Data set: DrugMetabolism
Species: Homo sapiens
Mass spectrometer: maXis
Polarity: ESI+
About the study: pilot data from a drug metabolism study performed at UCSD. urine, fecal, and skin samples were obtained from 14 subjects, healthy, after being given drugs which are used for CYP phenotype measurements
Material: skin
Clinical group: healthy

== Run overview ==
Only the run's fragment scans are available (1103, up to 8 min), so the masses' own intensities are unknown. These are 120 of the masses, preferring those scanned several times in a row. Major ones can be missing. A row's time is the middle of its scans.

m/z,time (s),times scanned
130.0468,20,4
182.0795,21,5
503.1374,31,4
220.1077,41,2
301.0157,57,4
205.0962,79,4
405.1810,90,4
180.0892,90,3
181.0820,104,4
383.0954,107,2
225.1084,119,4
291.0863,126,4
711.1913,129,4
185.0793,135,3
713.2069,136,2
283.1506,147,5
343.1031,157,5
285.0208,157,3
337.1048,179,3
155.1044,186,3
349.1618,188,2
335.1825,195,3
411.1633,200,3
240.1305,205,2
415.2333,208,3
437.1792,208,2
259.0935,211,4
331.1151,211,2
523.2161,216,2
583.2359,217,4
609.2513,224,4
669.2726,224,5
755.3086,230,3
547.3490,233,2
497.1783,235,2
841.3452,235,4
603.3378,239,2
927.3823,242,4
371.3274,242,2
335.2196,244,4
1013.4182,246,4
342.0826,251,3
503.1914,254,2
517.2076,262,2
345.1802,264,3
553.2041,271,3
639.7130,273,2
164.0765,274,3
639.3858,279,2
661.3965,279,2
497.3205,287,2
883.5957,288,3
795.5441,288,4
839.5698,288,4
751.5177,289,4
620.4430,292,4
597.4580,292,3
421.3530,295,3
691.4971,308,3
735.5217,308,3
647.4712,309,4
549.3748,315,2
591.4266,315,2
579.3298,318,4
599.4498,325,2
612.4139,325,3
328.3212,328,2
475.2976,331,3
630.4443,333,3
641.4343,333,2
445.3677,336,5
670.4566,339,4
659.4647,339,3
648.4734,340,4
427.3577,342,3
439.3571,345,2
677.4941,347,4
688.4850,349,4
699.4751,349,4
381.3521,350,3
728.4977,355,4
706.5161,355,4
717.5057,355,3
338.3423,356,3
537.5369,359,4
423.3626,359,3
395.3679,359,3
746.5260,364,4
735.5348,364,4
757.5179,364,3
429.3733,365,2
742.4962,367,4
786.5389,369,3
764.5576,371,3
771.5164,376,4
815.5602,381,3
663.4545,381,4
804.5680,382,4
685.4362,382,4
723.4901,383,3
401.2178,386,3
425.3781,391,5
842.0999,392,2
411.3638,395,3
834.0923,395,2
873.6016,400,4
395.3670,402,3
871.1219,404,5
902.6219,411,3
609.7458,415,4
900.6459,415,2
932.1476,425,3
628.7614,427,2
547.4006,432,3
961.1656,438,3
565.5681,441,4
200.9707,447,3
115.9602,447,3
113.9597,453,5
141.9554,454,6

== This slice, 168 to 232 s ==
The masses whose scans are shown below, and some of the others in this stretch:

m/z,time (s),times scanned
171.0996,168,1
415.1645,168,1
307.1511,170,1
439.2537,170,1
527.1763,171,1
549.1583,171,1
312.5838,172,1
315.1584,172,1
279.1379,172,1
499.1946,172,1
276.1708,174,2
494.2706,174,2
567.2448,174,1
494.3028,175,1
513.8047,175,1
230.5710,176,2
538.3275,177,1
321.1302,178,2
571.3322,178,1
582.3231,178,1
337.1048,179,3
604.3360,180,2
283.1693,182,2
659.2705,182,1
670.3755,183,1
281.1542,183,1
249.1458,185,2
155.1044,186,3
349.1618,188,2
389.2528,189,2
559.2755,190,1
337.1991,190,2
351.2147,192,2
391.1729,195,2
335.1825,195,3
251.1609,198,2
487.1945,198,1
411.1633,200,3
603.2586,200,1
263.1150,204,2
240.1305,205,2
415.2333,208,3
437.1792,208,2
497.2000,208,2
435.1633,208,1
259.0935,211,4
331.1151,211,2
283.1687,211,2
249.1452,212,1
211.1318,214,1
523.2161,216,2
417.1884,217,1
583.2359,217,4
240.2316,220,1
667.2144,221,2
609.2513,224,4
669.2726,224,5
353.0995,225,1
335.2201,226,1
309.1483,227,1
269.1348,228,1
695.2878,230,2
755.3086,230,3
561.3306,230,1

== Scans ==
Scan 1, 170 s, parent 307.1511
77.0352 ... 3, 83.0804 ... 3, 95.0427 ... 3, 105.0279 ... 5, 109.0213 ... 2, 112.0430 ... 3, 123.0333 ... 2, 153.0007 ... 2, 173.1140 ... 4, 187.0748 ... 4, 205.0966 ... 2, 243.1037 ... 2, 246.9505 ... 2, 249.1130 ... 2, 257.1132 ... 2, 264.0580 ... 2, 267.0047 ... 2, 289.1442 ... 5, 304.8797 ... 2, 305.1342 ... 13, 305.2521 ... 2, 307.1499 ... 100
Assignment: Best ion formula, uncertain: C15H24NaO5+. This scan alone may not settle the call.

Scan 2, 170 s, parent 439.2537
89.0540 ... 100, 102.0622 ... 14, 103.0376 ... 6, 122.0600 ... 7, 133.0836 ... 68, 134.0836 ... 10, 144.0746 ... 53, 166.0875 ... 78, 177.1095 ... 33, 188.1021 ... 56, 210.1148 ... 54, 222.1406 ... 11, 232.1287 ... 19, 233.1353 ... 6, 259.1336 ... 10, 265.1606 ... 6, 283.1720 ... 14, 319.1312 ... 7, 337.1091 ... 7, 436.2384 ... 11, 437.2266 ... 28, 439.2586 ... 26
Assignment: By mass alone: 144.0746 C5H10N3O2+, 103.0376 C4H7O3+.

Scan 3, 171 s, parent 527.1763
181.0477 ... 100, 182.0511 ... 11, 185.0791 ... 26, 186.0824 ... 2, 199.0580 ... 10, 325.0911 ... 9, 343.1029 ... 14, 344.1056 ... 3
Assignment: [M+H]+ of C24H30O13; a weak lead is COc1cc(C(=O)OCC2OC(Oc3cc(OC)c(OC)c(OC)c3)C(O)C(O)C2O)cc(OC)c1O or something close to it. (p = 0.53). Class: Tannins.
Candidates for C24H30O13 [M+H]+, with the chance of each: COc1cc(C(=O)OCC2OC(Oc3cc(OC)c(OC)c(OC)c3)C(O)C(O)C2O)cc(OC)c1O (12%) | COc1cc(OC)c(OC2OC(COC(=O)c3cc(OC)c(O)c(OC)c3)C(O)C(O)C2O)c(OC)c1 (in silico) (4%) | none of these (84%)

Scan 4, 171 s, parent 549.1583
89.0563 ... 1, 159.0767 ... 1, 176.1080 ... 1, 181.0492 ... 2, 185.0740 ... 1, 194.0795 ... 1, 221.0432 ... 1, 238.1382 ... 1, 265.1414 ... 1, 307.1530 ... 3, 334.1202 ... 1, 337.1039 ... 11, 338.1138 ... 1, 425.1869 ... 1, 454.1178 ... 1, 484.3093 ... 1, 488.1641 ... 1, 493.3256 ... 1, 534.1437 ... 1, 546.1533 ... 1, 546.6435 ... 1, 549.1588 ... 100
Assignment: Elutes with scan 3, and the two masses fit one molecule, C24H30O13, as [M+H]+ there and [M+Na]+ here. The ion is then C24H30NaO13+.

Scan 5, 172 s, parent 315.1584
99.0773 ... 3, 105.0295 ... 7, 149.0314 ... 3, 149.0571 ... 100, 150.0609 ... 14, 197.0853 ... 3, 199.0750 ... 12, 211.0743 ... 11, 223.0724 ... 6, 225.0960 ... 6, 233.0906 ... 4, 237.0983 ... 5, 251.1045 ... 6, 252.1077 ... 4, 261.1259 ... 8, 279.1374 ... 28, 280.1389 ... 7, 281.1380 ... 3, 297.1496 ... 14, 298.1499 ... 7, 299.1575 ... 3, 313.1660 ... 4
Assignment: The ion is C19H23O4+. This scan alone may not settle the call. Much of the strong signal is not assigned to this ion.

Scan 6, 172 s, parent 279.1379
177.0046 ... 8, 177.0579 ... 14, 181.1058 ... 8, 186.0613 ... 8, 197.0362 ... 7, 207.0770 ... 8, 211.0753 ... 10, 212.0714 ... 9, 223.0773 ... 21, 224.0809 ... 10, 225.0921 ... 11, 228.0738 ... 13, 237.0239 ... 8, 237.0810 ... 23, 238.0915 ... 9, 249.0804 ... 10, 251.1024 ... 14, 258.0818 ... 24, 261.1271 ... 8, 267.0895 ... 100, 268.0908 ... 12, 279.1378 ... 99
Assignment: Best ion formula, uncertain: C19H19O2+. This scan alone may not settle the call. Much of the strong signal is not assigned to this ion.

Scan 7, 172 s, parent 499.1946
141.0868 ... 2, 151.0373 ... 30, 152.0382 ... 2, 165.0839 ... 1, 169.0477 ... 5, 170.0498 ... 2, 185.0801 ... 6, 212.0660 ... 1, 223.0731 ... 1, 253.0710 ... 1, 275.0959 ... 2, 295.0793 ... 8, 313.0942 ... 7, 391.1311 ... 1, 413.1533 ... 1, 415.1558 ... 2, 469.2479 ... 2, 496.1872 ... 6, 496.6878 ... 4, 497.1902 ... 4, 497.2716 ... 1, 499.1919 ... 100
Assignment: Likely formula C25H32O9 ([M+Na]+, ion C25H32NaO9+). Another ion of the same compound would help confirm this. (p = 0.89)

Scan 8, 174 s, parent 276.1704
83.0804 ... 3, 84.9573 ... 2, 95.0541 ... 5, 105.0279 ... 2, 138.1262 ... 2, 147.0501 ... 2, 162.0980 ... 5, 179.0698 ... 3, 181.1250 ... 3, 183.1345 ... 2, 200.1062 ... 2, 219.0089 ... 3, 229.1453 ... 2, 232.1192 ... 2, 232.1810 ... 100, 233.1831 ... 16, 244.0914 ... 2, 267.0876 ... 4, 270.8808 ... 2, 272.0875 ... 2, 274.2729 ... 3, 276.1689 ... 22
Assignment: The ion is C15H22N3O2+. This scan alone may not settle the call. (p = 0.93).
Candidates for C15H21N3O2 [M+H]+, with the chance of each: CCCCCc1cccn1C(Cc1cnc[nH]1)C(=O)O (in silico) (10%) | none of these (90%)

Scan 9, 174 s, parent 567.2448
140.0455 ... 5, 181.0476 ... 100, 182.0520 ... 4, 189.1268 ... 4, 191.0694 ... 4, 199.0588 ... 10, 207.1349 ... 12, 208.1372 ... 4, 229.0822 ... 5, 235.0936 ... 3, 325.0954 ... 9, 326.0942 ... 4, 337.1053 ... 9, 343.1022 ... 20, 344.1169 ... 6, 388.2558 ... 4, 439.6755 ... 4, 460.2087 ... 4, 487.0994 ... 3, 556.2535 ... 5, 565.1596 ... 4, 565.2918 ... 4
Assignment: Best ion formula, uncertain: C28H39O12+. This scan alone may not settle the call. (p = 0.81)

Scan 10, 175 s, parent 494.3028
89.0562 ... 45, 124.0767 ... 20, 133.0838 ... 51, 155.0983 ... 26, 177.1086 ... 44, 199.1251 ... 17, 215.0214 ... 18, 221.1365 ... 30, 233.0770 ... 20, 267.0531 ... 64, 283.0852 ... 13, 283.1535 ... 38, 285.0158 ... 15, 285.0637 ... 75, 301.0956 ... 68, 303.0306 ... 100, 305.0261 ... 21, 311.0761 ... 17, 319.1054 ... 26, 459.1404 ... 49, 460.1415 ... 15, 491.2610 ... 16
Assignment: By mass alone: 124.0767 C7H10NO+.

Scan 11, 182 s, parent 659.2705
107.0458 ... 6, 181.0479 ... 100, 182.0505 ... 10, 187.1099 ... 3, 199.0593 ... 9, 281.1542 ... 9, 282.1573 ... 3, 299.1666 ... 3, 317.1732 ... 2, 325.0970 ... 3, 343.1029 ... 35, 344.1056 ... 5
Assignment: The ion is C34H43O13+. (p = 0.91)

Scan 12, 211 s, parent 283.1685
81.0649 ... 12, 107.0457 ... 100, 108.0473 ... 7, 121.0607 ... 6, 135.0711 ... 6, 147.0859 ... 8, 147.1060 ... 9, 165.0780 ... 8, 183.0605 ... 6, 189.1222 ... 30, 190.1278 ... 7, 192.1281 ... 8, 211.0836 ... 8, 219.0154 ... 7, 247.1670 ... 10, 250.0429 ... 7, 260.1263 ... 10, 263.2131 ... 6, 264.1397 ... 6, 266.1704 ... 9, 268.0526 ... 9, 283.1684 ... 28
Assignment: Best ion formula, uncertain: C19H23O2+. This scan alone may not settle the call. Much of the strong signal is not assigned to this ion.

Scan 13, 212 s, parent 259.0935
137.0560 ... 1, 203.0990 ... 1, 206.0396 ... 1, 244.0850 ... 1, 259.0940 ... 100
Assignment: Best ion formula, uncertain: C13H16NaO4+.

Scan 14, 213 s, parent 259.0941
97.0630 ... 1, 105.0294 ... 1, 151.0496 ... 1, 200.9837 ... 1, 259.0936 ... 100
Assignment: Best ion formula, uncertain: C13H16NaO4+. (p = 0.52).
Candidates for C13H16O4 [M+Na]+, with the chance of each: Asarumin B, COC(=O)C(OC(=O)c1ccccc1)C(C)C (14%) | none of these (86%)

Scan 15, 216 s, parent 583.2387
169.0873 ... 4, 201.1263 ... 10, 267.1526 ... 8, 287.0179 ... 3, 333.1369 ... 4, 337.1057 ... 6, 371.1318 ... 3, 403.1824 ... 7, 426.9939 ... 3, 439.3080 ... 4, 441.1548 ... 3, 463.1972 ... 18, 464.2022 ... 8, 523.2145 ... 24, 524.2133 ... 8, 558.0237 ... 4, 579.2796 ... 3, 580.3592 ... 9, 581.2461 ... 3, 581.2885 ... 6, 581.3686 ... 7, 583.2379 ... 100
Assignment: Best ion formula, uncertain: C26H40NaO13+. This scan alone may not settle the call. (p = 0.77)

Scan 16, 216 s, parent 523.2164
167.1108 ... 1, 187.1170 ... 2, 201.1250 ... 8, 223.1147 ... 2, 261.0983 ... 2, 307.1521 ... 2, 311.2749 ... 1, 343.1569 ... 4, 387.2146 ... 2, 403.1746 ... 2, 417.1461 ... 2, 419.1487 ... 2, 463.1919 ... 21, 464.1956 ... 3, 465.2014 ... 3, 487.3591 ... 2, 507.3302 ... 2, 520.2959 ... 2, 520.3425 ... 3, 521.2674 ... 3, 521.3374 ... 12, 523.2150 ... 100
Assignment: Best ion formula, uncertain: C24H36NaO11+. This scan alone may not settle the call. (p = 0.77)

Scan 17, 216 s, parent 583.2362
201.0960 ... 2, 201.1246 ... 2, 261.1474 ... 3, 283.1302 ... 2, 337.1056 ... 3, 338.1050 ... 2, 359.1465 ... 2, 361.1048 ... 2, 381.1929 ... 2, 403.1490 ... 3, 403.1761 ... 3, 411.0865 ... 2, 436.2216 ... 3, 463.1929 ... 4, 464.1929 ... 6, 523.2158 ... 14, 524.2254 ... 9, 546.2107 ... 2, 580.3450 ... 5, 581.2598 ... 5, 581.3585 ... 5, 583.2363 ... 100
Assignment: Best ion formula, uncertain: C26H40NaO13+. This scan alone may not settle the call. (p = 0.76)

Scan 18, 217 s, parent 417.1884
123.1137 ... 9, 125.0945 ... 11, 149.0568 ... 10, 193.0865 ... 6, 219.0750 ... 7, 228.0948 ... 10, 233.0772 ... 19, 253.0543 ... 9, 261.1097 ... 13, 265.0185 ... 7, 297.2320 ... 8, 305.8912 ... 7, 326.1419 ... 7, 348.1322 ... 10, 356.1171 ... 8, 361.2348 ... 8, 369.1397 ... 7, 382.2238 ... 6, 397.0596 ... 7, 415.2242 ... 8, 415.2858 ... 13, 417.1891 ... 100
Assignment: Best ion formula, uncertain: C21H30NaO7+.

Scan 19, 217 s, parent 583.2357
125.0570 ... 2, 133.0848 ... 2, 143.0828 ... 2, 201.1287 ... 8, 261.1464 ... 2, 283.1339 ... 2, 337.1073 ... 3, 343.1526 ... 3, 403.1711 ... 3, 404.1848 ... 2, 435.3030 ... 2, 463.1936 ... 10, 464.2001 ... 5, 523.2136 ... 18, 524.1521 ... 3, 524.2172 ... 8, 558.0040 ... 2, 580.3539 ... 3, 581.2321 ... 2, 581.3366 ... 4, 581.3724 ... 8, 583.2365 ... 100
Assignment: Best ion formula, uncertain: C26H40NaO13+. This scan alone may not settle the call. (p = 0.77)

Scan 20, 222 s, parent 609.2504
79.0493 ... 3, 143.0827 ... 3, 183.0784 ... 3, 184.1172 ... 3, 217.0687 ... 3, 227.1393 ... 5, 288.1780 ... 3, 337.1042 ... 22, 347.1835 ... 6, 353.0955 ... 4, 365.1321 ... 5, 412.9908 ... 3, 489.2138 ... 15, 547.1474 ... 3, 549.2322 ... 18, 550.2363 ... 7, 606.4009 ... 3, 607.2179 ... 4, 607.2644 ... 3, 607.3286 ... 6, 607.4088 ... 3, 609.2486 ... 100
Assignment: The ion is C28H42NaO13+. This scan alone may not settle the call.

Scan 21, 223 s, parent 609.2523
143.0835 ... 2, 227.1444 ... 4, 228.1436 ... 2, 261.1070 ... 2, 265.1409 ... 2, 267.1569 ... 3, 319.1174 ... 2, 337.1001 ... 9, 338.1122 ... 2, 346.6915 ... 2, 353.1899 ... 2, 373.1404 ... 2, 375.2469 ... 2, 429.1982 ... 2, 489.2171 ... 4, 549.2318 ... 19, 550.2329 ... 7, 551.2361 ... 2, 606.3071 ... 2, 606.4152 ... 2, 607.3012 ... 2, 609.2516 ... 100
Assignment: Best ion formula, uncertain: C28H42NaO13+. This scan alone may not settle the call. (p = 0.80)

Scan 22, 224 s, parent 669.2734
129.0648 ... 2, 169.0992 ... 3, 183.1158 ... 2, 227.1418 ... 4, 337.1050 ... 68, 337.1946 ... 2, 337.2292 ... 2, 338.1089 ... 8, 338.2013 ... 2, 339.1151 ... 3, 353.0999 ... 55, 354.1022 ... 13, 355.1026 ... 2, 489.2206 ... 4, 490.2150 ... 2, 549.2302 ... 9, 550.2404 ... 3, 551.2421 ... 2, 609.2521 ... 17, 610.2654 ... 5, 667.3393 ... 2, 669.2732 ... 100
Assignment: Best ion formula, uncertain: C30H46NaO15+. (p = 0.69)

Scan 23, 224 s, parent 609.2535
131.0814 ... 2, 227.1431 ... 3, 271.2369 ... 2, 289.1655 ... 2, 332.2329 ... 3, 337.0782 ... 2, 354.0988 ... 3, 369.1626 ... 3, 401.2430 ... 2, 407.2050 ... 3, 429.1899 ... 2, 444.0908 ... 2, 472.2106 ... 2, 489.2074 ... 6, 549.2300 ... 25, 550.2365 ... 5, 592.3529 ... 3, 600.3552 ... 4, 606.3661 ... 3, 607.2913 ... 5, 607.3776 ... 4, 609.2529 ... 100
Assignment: Likely formula C28H42O13 ([M+Na]+, ion C28H42NaO13+). This scan alone may not settle the call. (p = 0.87)

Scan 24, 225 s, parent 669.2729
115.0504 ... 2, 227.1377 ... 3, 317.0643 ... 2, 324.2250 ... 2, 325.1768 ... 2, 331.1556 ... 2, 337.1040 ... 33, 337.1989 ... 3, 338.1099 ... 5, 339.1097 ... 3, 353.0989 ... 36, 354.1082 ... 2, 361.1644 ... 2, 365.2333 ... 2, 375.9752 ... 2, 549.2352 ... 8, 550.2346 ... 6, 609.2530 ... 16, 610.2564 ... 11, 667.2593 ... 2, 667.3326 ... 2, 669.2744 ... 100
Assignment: Losses from the precursor: C2H4O2 to 609.2530.

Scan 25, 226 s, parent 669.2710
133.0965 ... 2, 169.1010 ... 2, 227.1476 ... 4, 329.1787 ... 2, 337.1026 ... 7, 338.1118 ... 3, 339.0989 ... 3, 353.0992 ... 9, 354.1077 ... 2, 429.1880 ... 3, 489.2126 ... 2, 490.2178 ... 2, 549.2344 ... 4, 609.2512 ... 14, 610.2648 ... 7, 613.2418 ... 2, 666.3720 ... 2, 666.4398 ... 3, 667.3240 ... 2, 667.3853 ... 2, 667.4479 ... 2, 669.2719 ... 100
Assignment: Losses from the precursor: C2H4O2 to 609.2512. By mass alone: 169.1010 C13H13+.

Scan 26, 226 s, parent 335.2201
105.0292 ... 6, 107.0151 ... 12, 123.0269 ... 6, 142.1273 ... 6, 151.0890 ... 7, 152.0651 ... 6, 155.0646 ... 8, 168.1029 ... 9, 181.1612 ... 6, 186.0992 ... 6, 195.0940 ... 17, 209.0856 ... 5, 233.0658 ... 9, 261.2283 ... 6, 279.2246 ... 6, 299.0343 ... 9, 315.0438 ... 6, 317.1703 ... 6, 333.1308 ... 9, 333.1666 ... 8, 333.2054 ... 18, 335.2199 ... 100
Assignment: Best ion formula, uncertain: C20H31O4+. This scan alone may not settle the call.

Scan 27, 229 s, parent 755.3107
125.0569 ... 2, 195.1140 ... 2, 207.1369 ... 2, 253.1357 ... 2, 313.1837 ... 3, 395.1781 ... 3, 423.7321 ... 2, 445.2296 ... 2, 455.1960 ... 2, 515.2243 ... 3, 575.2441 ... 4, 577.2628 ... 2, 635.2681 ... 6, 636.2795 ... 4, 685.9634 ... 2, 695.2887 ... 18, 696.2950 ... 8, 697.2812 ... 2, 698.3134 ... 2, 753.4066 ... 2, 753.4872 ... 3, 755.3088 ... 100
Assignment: Best ion formula, uncertain: C34H52NaO17+. This scan alone may not settle the call. (p = 0.77)

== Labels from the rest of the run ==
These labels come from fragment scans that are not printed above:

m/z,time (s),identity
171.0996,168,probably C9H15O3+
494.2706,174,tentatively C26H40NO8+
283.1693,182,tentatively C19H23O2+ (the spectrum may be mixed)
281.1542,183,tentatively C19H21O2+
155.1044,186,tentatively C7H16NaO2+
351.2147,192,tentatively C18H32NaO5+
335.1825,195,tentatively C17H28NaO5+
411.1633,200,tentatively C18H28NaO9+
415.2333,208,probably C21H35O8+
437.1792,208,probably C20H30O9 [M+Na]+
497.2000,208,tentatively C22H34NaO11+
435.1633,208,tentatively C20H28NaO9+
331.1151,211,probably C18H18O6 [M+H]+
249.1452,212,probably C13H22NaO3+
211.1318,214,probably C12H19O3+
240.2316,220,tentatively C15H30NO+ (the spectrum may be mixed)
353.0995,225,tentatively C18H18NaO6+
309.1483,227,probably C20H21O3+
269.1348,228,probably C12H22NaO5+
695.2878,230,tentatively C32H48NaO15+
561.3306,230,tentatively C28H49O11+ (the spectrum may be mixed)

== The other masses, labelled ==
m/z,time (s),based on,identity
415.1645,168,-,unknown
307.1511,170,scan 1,tentatively C15H24NaO5+
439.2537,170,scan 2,unknown
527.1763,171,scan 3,"tentatively COc1cc(C(=O)OCC2OC(Oc3cc(OC)c(OC)c(OC)c3)C(O)C(O)C2O)cc(OC)c1O or an isomer, C24H30O13 [M+H]+"
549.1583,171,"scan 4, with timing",probably [M+Na]+ of the molecule that gives 527.1763 (C24H30O13)
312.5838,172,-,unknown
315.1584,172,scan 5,probably C19H23O4+ (the spectrum may be mixed)
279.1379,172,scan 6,tentatively C19H19O2+ (the spectrum may be mixed)
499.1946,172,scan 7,probably C25H32O9 [M+Na]+
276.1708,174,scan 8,probably C15H22N3O2+
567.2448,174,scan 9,tentatively C28H39O12+
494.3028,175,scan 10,unknown
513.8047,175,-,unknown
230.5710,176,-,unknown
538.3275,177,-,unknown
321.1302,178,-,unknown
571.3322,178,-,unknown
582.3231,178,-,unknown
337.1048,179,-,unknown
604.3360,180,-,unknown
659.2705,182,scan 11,C34H43O13+
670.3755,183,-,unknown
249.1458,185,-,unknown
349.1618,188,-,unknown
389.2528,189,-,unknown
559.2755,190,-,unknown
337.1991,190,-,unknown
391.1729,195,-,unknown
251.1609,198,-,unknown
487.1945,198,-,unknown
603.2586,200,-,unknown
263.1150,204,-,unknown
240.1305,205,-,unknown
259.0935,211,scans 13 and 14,tentatively C13H16NaO4+
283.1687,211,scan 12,tentatively C19H23O2+ (the spectrum may be mixed)
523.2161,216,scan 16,tentatively C24H36NaO11+
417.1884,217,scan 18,tentatively C21H30NaO7+
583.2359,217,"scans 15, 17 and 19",tentatively C26H40NaO13+
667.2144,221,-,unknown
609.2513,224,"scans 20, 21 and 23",probably C28H42O13 [M+Na]+
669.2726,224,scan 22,tentatively C30H46NaO15+
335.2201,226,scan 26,tentatively C20H31O4+
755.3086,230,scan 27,tentatively C34H52NaO17+

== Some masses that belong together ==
- At 171 s, 2 masses probably come from one molecule, tentatively COc1cc(C(=O)OCC2OC(Oc3cc(OC)c(OC)c(OC)c3)C(O)C(O)C2O)cc(OC)c1O or an isomer (C24H30O13): 527.1763 [M+H]+ and 549.1583 [M+Na]+.